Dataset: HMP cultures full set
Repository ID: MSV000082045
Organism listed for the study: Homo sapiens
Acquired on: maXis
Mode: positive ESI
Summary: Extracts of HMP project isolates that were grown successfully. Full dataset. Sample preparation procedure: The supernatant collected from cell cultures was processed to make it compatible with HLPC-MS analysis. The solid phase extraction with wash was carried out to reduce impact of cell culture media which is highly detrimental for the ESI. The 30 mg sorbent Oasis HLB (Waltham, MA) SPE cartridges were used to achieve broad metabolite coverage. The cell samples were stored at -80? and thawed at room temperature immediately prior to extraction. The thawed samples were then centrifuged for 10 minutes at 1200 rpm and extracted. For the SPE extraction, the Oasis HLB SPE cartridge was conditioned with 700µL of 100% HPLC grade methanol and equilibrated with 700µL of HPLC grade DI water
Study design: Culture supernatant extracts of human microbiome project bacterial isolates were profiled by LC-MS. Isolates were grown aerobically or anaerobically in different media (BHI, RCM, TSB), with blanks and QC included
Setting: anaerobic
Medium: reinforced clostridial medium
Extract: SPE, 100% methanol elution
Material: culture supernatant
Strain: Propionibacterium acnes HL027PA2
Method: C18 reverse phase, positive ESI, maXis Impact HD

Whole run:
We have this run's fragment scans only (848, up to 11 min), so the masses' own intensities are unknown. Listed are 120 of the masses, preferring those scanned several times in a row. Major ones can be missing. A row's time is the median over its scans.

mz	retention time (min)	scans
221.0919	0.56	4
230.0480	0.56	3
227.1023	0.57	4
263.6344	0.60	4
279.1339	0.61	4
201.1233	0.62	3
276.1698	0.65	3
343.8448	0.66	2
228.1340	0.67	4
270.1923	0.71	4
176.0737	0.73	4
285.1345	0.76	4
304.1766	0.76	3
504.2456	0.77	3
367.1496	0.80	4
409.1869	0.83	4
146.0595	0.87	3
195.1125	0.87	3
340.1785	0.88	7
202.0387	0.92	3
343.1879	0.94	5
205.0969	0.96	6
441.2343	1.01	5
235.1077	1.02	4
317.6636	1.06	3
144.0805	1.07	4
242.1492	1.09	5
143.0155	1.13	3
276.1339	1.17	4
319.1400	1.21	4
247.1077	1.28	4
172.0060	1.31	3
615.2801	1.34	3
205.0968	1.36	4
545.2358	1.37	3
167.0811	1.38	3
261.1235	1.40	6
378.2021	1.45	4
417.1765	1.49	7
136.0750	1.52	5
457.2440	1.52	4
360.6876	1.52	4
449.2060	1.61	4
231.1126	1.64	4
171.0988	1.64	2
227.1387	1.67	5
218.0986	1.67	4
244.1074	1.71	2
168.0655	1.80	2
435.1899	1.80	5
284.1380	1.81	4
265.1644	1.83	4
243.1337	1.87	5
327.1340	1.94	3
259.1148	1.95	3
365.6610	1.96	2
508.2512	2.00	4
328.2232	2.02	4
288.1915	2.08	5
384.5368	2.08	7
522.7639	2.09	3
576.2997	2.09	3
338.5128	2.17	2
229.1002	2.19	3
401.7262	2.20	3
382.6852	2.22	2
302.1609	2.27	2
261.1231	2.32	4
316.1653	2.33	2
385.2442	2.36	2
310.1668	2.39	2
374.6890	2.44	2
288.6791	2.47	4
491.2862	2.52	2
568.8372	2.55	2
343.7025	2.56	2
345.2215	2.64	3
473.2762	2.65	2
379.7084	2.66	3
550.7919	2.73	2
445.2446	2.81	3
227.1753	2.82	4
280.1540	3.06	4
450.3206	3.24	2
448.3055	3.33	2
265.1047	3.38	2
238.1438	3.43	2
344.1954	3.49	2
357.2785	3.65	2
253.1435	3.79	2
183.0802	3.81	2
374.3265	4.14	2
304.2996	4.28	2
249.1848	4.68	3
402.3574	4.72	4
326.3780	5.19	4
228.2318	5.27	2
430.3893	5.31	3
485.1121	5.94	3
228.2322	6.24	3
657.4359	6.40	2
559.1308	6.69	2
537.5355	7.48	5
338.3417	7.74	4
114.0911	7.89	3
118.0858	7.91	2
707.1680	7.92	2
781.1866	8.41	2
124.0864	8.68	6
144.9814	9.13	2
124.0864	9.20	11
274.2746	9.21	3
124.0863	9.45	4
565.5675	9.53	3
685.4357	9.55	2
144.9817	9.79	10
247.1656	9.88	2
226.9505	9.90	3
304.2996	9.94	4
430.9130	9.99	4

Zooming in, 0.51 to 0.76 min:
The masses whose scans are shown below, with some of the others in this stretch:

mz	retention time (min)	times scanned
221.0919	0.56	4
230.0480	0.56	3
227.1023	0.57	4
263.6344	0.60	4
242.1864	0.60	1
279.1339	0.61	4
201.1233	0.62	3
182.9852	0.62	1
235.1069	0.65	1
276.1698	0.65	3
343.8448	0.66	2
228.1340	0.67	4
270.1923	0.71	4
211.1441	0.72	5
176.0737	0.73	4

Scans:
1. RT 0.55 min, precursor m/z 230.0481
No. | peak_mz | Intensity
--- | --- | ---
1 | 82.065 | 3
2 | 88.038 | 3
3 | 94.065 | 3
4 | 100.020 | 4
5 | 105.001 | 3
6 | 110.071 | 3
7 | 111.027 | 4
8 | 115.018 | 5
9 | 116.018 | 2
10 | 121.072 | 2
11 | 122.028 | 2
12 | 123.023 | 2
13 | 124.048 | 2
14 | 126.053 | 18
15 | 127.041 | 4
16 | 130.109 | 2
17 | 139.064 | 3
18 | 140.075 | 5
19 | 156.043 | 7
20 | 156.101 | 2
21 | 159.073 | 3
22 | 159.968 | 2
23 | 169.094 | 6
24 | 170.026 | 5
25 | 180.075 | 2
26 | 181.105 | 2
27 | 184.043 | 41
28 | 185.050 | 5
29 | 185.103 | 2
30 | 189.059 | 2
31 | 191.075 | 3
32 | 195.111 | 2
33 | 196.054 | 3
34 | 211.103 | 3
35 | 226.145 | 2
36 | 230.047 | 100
Ion formula probably C9H12NO4S+.
Peak formulas, by exact mass: 82.065 C5H8N+ (loss of C4H4O4S); 88.038 C3H6NO2+ (loss of C6H6O2S); 94.065 C6H8N+ (loss of C3H4O4S); 100.020 C4H6NS+ (loss of C5H6O4); 105.001 C3H5O2S+ (loss of C6H7NO2); 111.027 C6H7S+ (loss of C3H5NO4); 122.028 C3H8NO2S+ (loss of C6H4O2); 127.041 C9H5N+•; 170.026 C7H8NO2S+ (loss of C2H4O2); 184.043 C8H10NO2S+ (loss of CH2O2); 185.050 C8H11NO2S+•; 230.047 C9H12NO4S+ precursor

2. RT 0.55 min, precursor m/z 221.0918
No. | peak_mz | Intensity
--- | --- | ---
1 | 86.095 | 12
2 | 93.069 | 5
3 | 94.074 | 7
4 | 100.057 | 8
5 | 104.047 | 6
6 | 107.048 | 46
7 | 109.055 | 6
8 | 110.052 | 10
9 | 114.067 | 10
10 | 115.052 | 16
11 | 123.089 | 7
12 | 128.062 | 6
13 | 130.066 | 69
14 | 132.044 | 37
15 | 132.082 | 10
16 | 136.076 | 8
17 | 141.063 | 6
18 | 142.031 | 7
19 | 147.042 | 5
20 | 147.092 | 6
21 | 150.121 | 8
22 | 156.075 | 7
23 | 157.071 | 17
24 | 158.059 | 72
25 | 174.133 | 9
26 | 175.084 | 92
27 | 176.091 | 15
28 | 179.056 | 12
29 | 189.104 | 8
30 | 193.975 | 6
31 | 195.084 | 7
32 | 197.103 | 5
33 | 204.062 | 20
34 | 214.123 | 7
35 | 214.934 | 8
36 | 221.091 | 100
Ion formula C11H13N2O3+; adduct and structure open. A better scan would help confirm this.

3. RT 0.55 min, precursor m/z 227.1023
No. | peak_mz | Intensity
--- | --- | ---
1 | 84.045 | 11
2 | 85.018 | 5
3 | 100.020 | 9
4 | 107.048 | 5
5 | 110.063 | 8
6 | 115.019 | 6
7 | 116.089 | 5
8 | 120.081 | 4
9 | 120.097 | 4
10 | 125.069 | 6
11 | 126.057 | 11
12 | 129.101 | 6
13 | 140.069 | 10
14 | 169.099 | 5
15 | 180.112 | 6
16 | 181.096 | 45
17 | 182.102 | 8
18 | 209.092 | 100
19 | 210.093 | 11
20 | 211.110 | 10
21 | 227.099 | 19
Ion C10H15N2O4+, likely [M+H]+ of C10H14N2O4; structure open.
Peak formulas, by exact mass: 107.048 C7H7O+ (loss of C3H8N2O3); 120.081 C8H10N+ (loss of C2H5NO4); 129.101 C6H13N2O+ (loss of C4H2O3); 140.069 C7H10NO2+ (loss of C3H5NO2); 181.096 C9H13N2O2+ (loss of CH2O2); 209.092 C10H13N2O3+ (loss of H2O)

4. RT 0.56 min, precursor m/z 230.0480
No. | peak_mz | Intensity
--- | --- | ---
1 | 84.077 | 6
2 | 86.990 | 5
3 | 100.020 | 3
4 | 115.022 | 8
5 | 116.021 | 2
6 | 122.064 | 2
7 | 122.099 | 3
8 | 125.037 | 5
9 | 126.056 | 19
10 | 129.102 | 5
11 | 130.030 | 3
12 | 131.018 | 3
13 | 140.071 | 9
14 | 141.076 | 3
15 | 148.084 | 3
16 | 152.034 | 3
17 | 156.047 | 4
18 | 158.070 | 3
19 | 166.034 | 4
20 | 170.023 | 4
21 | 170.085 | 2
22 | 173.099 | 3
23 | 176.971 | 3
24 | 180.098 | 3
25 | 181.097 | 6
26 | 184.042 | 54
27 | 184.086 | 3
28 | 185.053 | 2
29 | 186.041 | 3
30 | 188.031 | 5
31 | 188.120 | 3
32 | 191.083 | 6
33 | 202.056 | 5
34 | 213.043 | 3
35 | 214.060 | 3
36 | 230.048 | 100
Ion C9H12NO4S+, likely [M+H]+ of C9H11NO4S; structure open.
Peak formulas, by exact mass: 86.990 C3H3OS+ (loss of C6H9NO3); 100.020 C4H6NS+ (loss of C5H6O4); 115.022 C5H7OS+ (loss of C4H5NO3); 140.071 C7H10NO2+ (loss of C2H2O2S); 152.034 C7H6NO3+ (loss of C2H6OS); 156.047 C7H10NOS+ (loss of C2H2O3); 184.042 C8H10NO2S+ (loss of CH2O2); 230.048 C9H12NO4S+ precursor

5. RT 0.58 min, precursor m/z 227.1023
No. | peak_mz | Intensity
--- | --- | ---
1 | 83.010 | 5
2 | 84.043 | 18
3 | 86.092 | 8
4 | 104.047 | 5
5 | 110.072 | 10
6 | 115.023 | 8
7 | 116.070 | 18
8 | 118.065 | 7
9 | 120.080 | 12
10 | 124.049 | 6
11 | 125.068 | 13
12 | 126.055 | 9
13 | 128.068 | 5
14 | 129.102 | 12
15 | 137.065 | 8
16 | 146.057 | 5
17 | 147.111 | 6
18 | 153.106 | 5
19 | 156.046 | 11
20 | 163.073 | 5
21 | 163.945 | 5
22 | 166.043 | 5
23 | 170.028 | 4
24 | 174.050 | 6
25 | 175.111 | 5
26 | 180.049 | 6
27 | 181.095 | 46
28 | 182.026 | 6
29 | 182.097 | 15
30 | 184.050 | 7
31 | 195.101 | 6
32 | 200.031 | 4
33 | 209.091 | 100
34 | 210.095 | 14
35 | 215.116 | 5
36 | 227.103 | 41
Ion C10H15N2O4+, likely [M+H]+ of C10H14N2O4; structure open.
Peak formulas, by exact mass: 116.070 C5H10NO2+ (loss of C5H5NO2); 118.065 C8H8N+ (loss of C2H7NO4); 120.080 C8H10N+ (loss of C2H5NO4); 126.055 C6H8NO2+ (loss of C4H7NO2); 129.102 C6H13N2O+ (loss of C4H2O3); 181.095 C9H13N2O2+ (loss of CH2O2); 209.091 C10H13N2O3+ (loss of H2O); 227.103 C10H15N2O4+ precursor

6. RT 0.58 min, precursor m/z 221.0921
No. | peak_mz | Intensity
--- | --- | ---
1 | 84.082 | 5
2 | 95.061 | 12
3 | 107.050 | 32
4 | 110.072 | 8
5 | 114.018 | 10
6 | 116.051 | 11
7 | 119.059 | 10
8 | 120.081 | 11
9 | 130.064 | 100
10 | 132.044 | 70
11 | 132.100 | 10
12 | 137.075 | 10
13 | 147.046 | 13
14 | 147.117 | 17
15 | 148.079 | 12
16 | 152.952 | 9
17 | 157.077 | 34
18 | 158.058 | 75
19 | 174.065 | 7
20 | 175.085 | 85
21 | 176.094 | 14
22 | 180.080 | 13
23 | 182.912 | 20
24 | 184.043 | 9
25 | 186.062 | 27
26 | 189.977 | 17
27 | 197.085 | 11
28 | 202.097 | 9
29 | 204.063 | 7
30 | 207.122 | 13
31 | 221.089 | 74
Mass differences fit CH2O2 + H2O to 157.077. Small ions: 120.081 C8H10N+, 114.018 C4H4NO3+, 95.061 C5H7N2+. Formula: undetermined. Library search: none.

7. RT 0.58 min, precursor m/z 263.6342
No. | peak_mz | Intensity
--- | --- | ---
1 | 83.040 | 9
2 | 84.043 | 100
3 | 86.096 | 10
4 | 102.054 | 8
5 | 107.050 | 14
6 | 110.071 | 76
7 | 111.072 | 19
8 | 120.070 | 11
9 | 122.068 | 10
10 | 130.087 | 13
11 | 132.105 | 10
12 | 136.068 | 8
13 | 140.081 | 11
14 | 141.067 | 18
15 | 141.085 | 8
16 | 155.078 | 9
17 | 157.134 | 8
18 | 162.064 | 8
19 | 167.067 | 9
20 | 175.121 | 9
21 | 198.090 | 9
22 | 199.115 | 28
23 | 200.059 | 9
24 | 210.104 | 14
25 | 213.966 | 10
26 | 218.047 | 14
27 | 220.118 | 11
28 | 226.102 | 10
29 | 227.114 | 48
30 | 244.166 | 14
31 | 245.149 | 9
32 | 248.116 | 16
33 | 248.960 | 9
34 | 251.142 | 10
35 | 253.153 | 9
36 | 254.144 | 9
Formula: undetermined. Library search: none.

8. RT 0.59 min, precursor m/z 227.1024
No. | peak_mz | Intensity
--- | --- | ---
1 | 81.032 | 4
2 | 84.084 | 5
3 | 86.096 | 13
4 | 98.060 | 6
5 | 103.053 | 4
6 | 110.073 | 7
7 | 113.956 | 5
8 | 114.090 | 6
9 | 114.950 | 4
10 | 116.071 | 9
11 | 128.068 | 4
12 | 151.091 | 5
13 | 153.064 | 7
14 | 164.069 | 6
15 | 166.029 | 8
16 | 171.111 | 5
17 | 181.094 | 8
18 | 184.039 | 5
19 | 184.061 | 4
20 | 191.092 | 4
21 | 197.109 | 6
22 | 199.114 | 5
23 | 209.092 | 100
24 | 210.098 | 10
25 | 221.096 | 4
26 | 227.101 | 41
Ion C10H15N2O4+, likely [M+H]+ of C10H14N2O4; structure open.
Peak formulas, by exact mass: 81.032 C5H5O+ (loss of C5H10N2O3); 86.096 C5H12N+ (loss of C5H3NO4); 98.060 C5H8NO+ (loss of C5H7NO3); 114.090 C6H12NO+ (loss of C4H3NO3); 116.071 C5H10NO2+ (loss of C5H5NO2); 153.064 C7H9N2O2+ (loss of C3H6O2); 171.111 C8H15N2O2+ (loss of C2O2); 184.061 C8H10NO4+ (loss of C2H5N); 209.092 C10H13N2O3+ (loss of H2O); 227.101 C10H15N2O4+ precursor
Ranked candidates for C10H14N2O4 [M+H]+: 18% PyroGlu-Pro, O=C1CCC(C(=O)N2CCCC2C(=O)O)N1; 82% none of these

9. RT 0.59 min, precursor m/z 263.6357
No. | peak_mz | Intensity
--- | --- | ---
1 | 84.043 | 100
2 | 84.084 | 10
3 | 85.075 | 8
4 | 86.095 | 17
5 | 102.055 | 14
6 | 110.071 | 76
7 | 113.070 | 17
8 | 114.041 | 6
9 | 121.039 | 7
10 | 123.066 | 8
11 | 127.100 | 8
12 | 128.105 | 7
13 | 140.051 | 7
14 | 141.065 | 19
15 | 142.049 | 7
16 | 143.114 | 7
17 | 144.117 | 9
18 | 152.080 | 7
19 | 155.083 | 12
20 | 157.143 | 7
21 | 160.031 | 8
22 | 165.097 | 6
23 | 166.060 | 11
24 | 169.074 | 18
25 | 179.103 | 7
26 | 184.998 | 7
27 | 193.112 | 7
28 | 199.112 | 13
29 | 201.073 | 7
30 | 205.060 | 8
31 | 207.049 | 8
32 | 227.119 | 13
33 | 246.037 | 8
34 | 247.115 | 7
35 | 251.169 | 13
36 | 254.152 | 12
Formula: undetermined. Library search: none.

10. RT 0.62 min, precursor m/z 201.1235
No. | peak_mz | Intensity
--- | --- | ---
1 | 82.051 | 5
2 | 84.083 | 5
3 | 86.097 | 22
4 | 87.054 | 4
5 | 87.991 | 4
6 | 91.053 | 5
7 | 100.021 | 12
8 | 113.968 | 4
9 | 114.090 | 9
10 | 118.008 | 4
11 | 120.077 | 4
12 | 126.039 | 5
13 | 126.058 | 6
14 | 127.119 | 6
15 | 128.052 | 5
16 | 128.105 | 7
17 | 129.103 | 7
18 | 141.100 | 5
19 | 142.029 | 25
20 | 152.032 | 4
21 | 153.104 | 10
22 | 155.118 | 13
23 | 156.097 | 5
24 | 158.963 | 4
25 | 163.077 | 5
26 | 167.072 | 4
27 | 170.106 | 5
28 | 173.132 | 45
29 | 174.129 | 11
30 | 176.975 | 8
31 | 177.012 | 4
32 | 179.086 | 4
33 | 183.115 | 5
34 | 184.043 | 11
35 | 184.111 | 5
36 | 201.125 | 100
Mass differences fit CH2O2 to 155.118. Small ions: 155.118 C8H15N2O+, 129.103 C6H13N2O+, 87.054 C3H7N2O+, 86.097 C5H12N+. Formula: undetermined. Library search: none.

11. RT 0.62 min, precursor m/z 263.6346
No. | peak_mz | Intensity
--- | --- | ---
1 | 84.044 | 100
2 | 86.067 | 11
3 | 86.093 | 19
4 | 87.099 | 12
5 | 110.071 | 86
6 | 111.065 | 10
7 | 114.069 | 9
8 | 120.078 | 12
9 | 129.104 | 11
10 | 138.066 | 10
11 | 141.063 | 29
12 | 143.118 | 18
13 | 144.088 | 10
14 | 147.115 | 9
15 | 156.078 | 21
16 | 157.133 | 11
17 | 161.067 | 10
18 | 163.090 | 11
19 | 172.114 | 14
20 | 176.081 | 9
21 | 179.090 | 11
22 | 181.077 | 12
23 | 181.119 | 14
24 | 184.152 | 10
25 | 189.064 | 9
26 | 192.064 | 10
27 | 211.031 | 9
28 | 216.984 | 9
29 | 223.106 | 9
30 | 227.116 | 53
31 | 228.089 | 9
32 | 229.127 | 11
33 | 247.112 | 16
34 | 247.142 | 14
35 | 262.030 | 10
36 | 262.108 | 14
Formula: undetermined. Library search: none.

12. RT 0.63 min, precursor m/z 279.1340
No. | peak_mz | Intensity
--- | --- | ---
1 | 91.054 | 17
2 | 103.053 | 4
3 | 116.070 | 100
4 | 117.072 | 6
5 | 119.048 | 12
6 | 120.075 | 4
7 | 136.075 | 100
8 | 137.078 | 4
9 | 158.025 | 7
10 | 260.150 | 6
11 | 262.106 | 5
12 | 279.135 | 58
Likely tyrosyl-proline, NC(Cc1ccc(O)cc1)C(=O)N1CCCC1C(=O)O or a close isomer (C14H18N2O4, [M+H]+).
Peak formulas, by exact mass: 91.054 C7H7+ (loss of C7H12N2O4); 116.070 C5H10NO2+ (loss of C9H9NO2); 119.048 C8H7O+ (loss of C6H12N2O3); 136.075 C8H10NO+ (loss of C6H9NO3); 262.106 C14H16NO4+ (loss of NH3); 279.135 C14H19N2O4+ precursor

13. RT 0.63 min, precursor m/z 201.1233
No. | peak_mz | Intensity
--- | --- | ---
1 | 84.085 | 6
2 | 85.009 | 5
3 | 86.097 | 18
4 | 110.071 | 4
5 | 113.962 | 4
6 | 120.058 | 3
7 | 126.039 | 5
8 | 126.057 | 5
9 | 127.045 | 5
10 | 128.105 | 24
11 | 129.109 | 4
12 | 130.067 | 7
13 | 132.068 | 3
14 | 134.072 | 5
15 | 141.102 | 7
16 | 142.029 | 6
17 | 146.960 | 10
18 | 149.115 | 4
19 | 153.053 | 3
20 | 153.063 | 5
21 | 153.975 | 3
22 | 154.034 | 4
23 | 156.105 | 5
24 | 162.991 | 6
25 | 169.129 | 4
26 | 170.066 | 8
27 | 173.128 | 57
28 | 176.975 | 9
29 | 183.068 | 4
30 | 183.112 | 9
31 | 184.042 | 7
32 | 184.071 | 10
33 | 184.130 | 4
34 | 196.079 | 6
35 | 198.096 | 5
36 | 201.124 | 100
Ion C9H17N2O3+, likely [M+H]+ of C9H16N2O3; structure open.
Peak formulas, by exact mass: 86.097 C5H12N+ (loss of C4H5NO3); 141.102 C7H13N2O+ (loss of C2H4O2); 173.128 C8H17N2O2+ (loss of CO); 183.112 C9H15N2O2+ (loss of H2O); 201.124 C9H17N2O3+ precursor
Ranked candidates for C9H16N2O3 [M+H]+: 19% CC(C)CC1N=C(O)C(CO)N=C1O; 14% Cyclo-(Ile-Ser), CCC(C)C1NC(=O)C(CO)NC1=O; 5% N-[(3S)-1-(2-hydroxyethyl)-2-oxoazepan-3-yl]formamide, O=CNC1CCCCN(CCO)C1=O; 62% none of these

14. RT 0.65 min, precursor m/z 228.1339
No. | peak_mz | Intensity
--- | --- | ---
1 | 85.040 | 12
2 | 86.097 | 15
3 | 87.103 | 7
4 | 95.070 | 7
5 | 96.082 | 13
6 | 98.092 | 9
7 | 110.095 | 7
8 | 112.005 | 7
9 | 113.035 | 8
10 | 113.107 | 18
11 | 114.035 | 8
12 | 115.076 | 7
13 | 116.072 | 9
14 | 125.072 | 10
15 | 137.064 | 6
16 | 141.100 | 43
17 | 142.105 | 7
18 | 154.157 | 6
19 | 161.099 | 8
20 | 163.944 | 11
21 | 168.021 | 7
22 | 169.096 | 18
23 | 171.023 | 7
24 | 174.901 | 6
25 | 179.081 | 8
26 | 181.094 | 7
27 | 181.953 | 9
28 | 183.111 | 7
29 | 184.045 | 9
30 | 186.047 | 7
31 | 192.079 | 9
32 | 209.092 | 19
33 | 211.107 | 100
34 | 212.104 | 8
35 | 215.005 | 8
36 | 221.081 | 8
Ion formula probably C10H18N3O3+.
Peak formulas, by exact mass: 85.040 C3H5N2O+ (loss of C7H13NO2); 86.097 C5H12N+ (loss of C5H6N2O3); 110.095 C7H12N+ (loss of C3H6N2O3); 113.035 C4H5N2O2+ (loss of C6H13NO); 113.107 C6H13N2+ (loss of C4H5NO3); 115.076 C6H11O2+ (loss of C4H7N3O); 125.072 C6H9N2O+ (loss of C4H9NO2); 169.096 C8H13N2O2+ (loss of C2H5NO); 179.081 C9H11N2O2+; 183.111 C9H15N2O2+ (loss of CH3NO); 211.107 C10H15N2O3+ (loss of NH3); 212.104 C9H14N3O3+ (loss of CH4)
Ranked candidates for C10H17N3O3 [M+H]+: 29% CC(C)CC1NC(=O)C(CC(N)=O)NC1=O; 5% Cordycedipeptide A, CCC(C)C1NC(=O)C(CC(N)=O)NC1=O; 66% none of these

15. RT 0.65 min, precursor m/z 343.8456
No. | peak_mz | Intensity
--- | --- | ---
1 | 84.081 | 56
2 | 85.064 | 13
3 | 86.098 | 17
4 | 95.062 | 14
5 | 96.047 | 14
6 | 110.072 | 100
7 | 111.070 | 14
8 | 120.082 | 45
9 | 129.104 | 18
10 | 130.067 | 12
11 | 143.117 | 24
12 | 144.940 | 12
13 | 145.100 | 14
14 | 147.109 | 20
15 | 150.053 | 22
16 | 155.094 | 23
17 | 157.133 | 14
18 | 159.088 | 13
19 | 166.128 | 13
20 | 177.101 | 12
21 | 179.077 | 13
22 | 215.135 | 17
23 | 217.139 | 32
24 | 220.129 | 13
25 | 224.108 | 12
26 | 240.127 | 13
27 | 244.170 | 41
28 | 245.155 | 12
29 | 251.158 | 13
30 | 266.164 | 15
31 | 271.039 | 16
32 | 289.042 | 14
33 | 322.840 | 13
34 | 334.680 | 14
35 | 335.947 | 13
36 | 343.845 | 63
Small ions: 84.081 C5H10N+. Commonly read as 84.081 (lysine or pipecolate immonium), though other structures fit. Formula: undetermined. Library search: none.

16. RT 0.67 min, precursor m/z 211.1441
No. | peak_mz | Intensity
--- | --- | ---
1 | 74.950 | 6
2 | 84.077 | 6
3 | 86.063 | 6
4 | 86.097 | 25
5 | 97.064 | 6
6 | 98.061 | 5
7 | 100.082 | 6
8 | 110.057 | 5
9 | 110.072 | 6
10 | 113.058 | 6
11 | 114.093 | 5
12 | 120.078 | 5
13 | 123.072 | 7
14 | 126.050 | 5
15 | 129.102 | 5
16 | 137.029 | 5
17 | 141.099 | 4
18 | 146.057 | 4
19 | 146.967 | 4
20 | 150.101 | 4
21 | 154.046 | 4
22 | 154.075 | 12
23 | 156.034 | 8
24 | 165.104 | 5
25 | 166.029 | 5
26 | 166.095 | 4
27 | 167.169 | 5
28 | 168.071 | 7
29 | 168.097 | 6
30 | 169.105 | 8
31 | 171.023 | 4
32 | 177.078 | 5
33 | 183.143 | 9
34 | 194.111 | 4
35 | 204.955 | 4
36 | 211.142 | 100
Ion formula probably C11H19N2O2+.

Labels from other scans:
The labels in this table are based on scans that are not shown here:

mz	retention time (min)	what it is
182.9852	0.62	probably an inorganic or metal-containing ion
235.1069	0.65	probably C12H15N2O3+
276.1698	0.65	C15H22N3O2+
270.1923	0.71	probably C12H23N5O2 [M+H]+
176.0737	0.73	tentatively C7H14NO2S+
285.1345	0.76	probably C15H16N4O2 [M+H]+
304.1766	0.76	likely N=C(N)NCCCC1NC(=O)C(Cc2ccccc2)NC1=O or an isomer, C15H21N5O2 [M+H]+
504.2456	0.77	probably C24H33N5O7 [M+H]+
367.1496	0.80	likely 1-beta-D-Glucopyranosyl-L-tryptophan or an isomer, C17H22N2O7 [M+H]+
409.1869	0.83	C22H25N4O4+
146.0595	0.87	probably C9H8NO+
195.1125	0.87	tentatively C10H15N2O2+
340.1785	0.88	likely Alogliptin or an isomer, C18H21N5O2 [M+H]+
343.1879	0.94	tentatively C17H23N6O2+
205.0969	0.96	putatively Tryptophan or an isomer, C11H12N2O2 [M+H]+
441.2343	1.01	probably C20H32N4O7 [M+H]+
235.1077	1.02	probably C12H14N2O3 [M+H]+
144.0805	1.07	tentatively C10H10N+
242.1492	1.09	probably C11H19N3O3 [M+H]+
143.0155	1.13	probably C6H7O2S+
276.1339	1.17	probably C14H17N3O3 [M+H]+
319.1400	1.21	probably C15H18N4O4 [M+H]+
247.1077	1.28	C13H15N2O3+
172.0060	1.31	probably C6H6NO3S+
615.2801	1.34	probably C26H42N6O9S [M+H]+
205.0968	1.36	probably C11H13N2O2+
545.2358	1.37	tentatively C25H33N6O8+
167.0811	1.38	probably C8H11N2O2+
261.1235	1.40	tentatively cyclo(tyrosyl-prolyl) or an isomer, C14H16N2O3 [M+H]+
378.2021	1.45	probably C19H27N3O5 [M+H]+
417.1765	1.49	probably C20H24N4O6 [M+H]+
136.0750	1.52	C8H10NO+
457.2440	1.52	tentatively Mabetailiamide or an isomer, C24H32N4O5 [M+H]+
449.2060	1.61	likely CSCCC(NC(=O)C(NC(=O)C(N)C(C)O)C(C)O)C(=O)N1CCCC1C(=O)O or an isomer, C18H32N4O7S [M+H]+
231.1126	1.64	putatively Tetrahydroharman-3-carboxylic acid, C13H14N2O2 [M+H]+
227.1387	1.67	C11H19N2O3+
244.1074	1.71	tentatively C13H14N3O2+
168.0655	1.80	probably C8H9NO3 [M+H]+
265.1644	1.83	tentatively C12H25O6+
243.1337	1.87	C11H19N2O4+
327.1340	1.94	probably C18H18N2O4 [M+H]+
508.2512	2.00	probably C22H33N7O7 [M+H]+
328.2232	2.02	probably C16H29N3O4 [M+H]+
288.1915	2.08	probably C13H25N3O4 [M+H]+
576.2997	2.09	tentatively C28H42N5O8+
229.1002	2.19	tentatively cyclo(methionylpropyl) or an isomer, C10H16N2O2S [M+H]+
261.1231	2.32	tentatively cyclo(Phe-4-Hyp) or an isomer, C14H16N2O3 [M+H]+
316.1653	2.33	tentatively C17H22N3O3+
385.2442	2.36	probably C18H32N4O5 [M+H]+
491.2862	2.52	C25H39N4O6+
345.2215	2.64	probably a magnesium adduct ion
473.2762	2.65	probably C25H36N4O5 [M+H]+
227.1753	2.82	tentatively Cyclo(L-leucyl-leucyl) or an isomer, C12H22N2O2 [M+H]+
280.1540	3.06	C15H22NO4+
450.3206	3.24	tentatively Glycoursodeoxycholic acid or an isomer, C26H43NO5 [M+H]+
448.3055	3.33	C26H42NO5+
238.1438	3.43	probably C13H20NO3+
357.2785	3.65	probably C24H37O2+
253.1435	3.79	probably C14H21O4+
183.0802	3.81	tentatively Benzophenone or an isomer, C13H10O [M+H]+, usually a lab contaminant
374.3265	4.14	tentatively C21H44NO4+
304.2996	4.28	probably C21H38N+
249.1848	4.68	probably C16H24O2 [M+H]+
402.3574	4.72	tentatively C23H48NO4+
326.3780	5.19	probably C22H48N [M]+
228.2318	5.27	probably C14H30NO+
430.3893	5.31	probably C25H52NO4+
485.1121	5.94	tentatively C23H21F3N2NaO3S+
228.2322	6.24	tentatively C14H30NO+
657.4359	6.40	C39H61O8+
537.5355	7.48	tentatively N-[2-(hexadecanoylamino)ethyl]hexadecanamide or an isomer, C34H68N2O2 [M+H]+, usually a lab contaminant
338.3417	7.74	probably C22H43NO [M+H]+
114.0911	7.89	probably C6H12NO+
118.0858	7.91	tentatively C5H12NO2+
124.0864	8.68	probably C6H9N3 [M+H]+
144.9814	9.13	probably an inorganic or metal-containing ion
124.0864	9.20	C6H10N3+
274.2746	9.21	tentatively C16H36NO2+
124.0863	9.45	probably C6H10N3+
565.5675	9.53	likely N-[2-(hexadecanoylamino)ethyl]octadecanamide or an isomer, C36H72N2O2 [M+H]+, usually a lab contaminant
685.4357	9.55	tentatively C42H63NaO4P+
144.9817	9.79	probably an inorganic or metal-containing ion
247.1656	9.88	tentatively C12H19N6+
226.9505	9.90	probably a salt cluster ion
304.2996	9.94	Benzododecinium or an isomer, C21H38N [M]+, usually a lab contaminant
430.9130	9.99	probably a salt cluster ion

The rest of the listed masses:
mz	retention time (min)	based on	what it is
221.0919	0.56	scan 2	probably C11H13N2O3+
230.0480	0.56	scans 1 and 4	probably C9H11NO4S [M+H]+
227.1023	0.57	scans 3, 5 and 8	probably C10H14N2O4 [M+H]+
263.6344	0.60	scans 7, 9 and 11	unknown
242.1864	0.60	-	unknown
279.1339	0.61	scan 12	likely tyrosyl-proline or an isomer, C14H18N2O4 [M+H]+
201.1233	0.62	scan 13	probably C9H16N2O3 [M+H]+
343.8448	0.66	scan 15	unknown
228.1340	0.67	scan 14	tentatively C10H18N3O3+
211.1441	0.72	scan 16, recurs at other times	tentatively C11H19N2O2+ (perhaps background, or a peak's tail)
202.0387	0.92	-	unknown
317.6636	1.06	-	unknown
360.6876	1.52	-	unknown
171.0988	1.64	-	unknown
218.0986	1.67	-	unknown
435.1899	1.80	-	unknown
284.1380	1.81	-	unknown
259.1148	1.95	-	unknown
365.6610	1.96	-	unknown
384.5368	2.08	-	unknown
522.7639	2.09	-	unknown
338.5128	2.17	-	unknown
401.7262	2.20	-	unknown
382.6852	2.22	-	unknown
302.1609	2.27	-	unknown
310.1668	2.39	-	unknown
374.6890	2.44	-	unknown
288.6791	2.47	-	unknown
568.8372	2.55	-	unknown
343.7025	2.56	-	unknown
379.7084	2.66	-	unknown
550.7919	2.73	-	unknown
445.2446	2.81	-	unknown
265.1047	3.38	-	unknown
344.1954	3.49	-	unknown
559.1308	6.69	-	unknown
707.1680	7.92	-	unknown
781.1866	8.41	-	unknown